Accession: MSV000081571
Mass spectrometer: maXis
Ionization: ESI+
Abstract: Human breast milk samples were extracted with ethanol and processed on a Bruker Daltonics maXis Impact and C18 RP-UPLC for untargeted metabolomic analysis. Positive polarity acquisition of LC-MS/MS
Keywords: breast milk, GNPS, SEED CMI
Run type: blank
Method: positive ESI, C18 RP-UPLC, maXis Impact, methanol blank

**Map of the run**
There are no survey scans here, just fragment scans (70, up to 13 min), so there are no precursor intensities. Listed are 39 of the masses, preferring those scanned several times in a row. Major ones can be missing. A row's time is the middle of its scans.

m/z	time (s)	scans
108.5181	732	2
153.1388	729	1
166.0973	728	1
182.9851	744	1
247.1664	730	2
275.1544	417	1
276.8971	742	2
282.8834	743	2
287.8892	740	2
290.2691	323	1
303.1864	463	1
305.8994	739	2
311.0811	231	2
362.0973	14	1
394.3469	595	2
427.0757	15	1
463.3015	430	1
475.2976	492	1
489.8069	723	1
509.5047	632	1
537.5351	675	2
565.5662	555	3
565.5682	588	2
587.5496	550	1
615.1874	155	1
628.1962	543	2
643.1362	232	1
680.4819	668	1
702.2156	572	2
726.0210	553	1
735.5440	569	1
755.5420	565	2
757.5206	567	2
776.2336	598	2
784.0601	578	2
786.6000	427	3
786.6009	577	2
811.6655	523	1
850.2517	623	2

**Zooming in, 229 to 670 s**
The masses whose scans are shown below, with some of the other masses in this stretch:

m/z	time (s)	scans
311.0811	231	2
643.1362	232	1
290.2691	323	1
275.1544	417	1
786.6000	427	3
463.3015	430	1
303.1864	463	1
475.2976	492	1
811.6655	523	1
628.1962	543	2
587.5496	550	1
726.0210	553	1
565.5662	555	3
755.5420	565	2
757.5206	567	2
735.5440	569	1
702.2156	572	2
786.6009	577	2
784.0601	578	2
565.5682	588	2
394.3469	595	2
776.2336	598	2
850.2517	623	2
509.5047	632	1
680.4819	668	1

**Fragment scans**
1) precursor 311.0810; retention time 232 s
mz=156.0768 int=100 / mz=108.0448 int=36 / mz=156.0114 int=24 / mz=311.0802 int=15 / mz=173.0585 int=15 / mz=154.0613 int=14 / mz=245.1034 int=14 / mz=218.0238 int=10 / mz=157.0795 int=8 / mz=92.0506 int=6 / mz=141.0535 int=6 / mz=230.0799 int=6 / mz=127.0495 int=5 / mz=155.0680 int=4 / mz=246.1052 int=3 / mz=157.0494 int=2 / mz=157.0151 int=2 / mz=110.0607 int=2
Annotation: Likely Sulfadimethoxine, COc1cc(NS(=O)(=O)c2ccc(N)cc2)nc(OC)n1 (C12H14N4O4S, [M+H]+).
Peak assignments: 108.0448: C6H6NO+; 127.0495: C5H7N2O2+; 154.0613: C6H8N3O2+ (*Nc1cc(OC)nc(OC)n1); 156.0114: C6H6NO2S+ (*S(=O)(=O)c1ccc(N)cc1); 156.0768: C6H10N3O2+ (*Nc1cc(OC)nc(OC)n1); 173.0585: C9H7N3O+•; 218.0238: C6H8N3O4S+ (*S(=O)(=O)Nc1cc(OC)nc(OC)n1); 245.1034: C12H13N4O2+; 311.0802: C12H15N4O4S+ precursor
Ranked candidates for C12H14N4O4S [M+H]+: Sulfadimethoxine, COc1cc(NS(=O)(=O)c2ccc(N)cc2)nc(OC)n1: 0.78; sulphamoprine, COc1cc(OC)nc(NS(=O)(=O)c2ccc(N)cc2)n1: 0.09; Sulfadoxine, COc1ncnc(NS(=O)(=O)c2ccc(N)cc2)c1OC: 0.05; not listed: 0.08

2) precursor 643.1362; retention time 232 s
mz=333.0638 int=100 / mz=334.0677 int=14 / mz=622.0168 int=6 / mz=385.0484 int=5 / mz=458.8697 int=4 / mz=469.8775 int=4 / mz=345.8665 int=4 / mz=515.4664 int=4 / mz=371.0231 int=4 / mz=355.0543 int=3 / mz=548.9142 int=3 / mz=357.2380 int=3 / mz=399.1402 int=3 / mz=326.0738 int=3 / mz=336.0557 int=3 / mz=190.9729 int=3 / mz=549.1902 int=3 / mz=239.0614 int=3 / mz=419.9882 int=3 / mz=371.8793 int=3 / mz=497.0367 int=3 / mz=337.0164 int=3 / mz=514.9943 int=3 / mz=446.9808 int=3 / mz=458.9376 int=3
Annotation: Elutes with scan 1, and together they fit one molecule, C12H14N4O4S, as [M+H]+ there and [2M+Na]+ here. The ion is then C24H28N8NaO8S2+.

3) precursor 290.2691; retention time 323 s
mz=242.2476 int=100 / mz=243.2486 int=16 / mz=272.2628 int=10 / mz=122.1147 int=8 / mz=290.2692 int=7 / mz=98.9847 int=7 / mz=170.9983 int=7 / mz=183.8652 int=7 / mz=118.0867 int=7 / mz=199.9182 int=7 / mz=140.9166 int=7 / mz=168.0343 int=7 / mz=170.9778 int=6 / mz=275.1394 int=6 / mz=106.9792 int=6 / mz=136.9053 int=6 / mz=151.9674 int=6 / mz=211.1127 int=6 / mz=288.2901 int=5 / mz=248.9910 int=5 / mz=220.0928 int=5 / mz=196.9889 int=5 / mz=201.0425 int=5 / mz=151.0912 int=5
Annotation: Tentative composition C16H36NO3+.
Peak assignments: 118.0867: C5H12NO2+; 242.2476: C15H32NO+; 290.2692: C16H36NO3+ precursor

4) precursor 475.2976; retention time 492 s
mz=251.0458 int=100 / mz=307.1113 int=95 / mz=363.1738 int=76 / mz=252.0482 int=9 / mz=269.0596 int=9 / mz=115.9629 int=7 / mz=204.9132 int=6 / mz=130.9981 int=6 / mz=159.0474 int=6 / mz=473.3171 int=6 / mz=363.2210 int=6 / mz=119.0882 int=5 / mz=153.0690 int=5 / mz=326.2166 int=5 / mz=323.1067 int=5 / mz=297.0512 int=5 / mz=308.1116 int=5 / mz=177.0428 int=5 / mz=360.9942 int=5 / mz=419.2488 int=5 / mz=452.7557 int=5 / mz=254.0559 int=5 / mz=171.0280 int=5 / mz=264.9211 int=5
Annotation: [M+H]+ of C28H43O4P; best candidate, uncertain: bis(2,4-ditert-butylphenyl) hydrogen phosphate, CC(C)(C)c1ccc(OP(=O)(O)Oc2ccc(C(C)(C)C)cc2C(C)(C)C)c(C(C)(C)C)c1. This scan alone may not settle the call.
Peak assignments: 153.0690: C12H9+; 251.0458: C12H12O4P+; 363.1738: C20H28O4P+
Ranked candidates for C28H43O4P [M+H]+: bis(2,4-ditert-butylphenyl) hydrogen phosphate, CC(C)(C)c1ccc(OP(=O)(O)Oc2ccc(C(C)(C)C)cc2C(C)(C)C)c(C(C)(C)C)c1: 0.54; not listed: 0.46

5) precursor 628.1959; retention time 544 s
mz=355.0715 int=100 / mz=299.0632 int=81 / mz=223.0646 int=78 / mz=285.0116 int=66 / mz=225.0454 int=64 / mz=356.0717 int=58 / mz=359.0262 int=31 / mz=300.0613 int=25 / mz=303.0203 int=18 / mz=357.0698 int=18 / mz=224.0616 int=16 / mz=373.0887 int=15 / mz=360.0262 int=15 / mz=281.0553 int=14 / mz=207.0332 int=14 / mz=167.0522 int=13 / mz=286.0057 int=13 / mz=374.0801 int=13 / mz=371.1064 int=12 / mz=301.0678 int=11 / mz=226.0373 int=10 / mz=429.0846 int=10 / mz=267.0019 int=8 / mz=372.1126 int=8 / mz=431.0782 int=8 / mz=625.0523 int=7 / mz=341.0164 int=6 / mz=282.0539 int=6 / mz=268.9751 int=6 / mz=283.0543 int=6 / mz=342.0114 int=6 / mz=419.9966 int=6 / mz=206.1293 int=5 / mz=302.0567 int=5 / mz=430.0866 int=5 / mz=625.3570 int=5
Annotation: Likely siloxane background ion.

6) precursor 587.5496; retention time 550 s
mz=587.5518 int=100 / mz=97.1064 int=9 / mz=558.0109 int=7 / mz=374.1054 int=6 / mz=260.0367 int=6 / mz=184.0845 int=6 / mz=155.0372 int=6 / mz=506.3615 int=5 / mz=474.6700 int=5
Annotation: Tentative composition C36H72N2NaO2+. Another ion of the same compound would help confirm this.

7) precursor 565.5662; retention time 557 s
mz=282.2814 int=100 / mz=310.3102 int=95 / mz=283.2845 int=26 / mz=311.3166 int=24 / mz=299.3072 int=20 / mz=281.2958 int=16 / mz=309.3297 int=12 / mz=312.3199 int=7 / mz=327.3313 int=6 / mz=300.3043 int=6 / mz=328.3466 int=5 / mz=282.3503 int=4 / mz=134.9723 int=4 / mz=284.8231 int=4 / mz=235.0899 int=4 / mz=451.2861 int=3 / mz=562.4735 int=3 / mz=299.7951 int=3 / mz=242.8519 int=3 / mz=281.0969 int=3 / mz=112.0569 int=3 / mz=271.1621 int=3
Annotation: Composition C36H73N2O2+; not identified further. This scan alone may not settle the call.

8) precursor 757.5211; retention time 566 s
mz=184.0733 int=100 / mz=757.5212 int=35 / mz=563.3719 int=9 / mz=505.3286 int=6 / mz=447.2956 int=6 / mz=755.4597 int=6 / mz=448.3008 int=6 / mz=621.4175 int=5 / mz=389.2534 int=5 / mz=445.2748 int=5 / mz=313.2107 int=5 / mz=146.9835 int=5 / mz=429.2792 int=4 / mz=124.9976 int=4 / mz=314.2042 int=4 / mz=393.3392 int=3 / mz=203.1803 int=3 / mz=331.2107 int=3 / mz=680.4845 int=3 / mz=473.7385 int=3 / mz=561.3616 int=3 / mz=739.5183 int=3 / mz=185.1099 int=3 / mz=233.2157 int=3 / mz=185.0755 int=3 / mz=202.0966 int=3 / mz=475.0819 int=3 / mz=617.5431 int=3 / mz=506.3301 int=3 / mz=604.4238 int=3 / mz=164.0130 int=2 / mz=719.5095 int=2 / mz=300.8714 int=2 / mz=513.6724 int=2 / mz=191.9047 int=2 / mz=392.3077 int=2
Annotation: Tentative composition C42H75N2NaO6P+. Another ion of the same compound would help confirm this.
Peak assignments: 146.9835: C4H4O4P+; 389.2534: C17H39N2NaO4P+; 447.2956: C20H45N2NaO5P+; 757.5212: C42H75N2NaO6P+ precursor

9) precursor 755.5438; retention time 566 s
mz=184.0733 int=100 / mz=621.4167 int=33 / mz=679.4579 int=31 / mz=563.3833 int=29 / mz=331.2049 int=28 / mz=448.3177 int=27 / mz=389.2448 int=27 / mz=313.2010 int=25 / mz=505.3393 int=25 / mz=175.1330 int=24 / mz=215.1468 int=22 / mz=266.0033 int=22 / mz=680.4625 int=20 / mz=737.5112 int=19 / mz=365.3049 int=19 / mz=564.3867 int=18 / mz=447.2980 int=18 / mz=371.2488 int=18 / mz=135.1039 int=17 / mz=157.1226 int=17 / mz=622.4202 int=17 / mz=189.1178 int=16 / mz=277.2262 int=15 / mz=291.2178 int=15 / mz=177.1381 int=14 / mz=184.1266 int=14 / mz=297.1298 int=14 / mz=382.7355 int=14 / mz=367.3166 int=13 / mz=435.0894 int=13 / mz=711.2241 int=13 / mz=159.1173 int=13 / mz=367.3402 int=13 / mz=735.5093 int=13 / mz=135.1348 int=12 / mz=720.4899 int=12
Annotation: Fragments with one fitting formula: 159.1173 C12H15+, 157.1226 C9H17O2+. Formula: undetermined. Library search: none.

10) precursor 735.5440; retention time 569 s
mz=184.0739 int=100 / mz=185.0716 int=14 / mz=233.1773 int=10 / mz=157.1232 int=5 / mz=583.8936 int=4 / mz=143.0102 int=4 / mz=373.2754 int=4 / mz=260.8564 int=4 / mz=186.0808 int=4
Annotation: Tentative composition C42H76N2O6P+. This scan alone may not settle the call.
Peak assignments: 157.1232: C9H17O2+; 184.0739: C5H15NO4P+

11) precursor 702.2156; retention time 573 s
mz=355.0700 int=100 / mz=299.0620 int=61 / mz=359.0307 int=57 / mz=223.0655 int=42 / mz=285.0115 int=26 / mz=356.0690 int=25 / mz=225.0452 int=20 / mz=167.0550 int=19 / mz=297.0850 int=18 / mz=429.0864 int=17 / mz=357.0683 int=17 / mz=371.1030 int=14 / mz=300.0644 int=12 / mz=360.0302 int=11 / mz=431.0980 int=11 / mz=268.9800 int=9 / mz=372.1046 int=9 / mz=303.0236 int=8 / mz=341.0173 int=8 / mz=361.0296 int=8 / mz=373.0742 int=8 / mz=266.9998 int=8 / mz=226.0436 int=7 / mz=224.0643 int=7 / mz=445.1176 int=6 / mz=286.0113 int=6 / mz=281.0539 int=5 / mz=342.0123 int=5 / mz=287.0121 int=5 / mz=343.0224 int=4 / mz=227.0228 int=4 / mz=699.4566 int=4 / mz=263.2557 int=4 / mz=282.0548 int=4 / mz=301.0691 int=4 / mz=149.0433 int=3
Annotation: Likely siloxane background ion.

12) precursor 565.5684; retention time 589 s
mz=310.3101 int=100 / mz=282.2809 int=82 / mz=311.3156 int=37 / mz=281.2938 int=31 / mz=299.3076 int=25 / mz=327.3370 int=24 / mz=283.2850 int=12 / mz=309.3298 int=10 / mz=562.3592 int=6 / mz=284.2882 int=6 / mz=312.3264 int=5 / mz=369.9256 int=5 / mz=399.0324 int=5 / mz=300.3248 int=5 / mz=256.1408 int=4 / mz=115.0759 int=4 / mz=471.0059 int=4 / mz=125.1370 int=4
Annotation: Composition C36H73N2O2+; not identified further. This scan alone may not settle the call.

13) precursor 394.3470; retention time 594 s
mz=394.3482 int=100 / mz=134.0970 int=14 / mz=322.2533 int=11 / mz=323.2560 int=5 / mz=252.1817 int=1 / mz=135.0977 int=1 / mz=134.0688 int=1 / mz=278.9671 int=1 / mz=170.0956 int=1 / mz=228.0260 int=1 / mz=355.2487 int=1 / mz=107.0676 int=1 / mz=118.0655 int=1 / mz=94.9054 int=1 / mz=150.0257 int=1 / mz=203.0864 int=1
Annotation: Likely DODPA, CC(C)(C)CC(C)(C)c1ccc(Nc2ccc(C(C)(C)CC(C)(C)C)cc2)cc1 or a close isomer (C28H43N, [M+H]+). This scan alone may not settle the call.
Peak assignments: 118.0655: C8H8N+; 134.0970: C9H12N+; 170.0956: C12H12N+; 322.2533: C23H32N+; 394.3482: C28H44N+ precursor
Ranked candidates for C28H43N [M+H]+: DODPA, CC(C)(C)CC(C)(C)c1ccc(Nc2ccc(C(C)(C)CC(C)(C)C)cc2)cc1: 0.43; CCCCCC(C)(C)c1ccc(Nc2ccc(C(C)(C)CCCCC)cc2)cc1: 0.12; CCC(C)(C)C(C)(C)c1ccc(Nc2ccc(C(C)(C)C(C)(C)CC)cc2)cc1: 0.04; CCCC(C)C(C)(C)c1ccc(Nc2ccc(C(C)(C)C(C)CCC)cc2)cc1: 0.03; not listed: 0.38

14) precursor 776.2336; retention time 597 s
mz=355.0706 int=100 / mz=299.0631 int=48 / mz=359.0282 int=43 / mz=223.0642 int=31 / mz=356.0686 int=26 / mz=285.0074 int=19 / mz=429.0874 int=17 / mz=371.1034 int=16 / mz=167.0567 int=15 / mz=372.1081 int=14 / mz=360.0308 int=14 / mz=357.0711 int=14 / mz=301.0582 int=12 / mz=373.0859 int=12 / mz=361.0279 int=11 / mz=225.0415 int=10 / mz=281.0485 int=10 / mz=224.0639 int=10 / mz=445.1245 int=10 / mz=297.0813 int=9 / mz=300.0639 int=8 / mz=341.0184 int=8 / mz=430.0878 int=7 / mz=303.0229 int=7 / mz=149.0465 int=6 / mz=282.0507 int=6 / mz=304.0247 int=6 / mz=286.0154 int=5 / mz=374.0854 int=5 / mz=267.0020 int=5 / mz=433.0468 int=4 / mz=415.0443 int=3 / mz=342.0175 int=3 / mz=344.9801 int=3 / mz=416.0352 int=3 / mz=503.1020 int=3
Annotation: Likely siloxane background ion.

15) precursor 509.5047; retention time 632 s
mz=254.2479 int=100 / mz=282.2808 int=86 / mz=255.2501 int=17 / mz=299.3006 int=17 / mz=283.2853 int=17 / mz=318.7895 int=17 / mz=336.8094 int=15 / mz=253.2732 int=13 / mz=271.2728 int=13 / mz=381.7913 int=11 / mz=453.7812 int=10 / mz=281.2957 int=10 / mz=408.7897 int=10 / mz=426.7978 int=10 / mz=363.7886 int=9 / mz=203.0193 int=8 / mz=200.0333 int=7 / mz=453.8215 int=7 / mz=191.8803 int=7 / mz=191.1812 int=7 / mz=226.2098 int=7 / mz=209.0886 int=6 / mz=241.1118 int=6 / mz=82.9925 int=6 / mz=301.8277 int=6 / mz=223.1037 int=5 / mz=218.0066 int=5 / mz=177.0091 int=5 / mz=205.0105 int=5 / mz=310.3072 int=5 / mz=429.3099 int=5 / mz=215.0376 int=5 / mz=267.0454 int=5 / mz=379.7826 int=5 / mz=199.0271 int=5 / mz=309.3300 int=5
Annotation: Tentative composition C32H65N2O2+.

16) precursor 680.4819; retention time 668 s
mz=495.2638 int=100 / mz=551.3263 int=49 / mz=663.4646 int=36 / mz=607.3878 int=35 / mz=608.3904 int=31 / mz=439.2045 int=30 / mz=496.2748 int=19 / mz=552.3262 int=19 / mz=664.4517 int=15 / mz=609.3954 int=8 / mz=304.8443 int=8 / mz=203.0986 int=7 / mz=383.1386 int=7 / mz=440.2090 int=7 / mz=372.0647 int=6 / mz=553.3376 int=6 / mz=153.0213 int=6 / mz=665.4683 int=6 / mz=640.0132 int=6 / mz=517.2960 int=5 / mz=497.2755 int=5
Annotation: Likely Tris(2,4-di-tert-butylphenyl)phosphate, CC(C)(C)c1ccc(OP(=O)(Oc2ccc(C(C)(C)C)cc2C(C)(C)C)Oc2ccc(C(C)(C)C)cc2C(C)(C)C)c(C(C)(C)C)c1 (C42H63O4P, [M+NH4]+). Likely class: Organic phosphoric acids and derivatives.
Peak assignments: 383.1386: C22H24O4P+; 439.2045: C26H32O4P+; 495.2638: C30H40O4P+; 496.2748: C30H41O4P+•; 551.3263: C34H48O4P+; 552.3262: C33H47NO4P+; 607.3878: C38H56O4P+; 664.4517: C41H63NO4P+
Ranked candidates for C42H63O4P [M+NH4]+: Tris(2,4-di-tert-butylphenyl)phosphate, CC(C)(C)c1ccc(OP(=O)(Oc2ccc(C(C)(C)C)cc2C(C)(C)C)Oc2ccc(C(C)(C)C)cc2C(C)(C)C)c(C(C)(C)C)c1: 0.82; not listed: 0.18

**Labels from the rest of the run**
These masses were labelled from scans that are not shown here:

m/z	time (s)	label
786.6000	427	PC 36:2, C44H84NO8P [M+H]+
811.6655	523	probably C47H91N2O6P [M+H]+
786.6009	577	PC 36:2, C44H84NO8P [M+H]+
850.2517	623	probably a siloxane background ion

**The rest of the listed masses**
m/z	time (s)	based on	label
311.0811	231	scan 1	likely Sulfadimethoxine, C12H14N4O4S [M+H]+, often an added standard
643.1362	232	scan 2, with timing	probably [2M+Na]+ of the molecule that gives 311.0811 (likely Sulfadimethoxine), often an added standard
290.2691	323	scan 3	tentatively C16H36NO3+
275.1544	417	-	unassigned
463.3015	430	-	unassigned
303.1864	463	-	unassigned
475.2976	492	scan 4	tentatively bis(2,4-ditert-butylphenyl) hydrogen phosphate, C28H43O4P [M+H]+, usually a lab contaminant
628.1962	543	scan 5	probably a siloxane background ion
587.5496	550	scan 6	tentatively C36H72N2NaO2+
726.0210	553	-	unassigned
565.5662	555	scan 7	probably C36H73N2O2+
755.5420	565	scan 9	unassigned
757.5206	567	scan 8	tentatively C42H75N2NaO6P+
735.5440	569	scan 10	tentatively C42H76N2O6P+
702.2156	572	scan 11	probably a siloxane background ion
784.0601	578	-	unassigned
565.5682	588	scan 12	probably C36H73N2O2+
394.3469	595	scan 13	likely DODPA or an isomer, C28H43N [M+H]+, usually a lab contaminant
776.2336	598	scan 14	probably a siloxane background ion
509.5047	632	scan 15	tentatively C32H65N2O2+
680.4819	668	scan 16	likely Tris(2,4-di-tert-butylphenyl)phosphate, C42H63O4P [M+NH4]+, usually a lab contaminant

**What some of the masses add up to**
- At 231 s, 2 masses probably come from one molecule, likely Sulfadimethoxine (C12H14N4O4S), often an added standard: 311.0811 [M+H]+ and 643.1362 [2M+Na]+.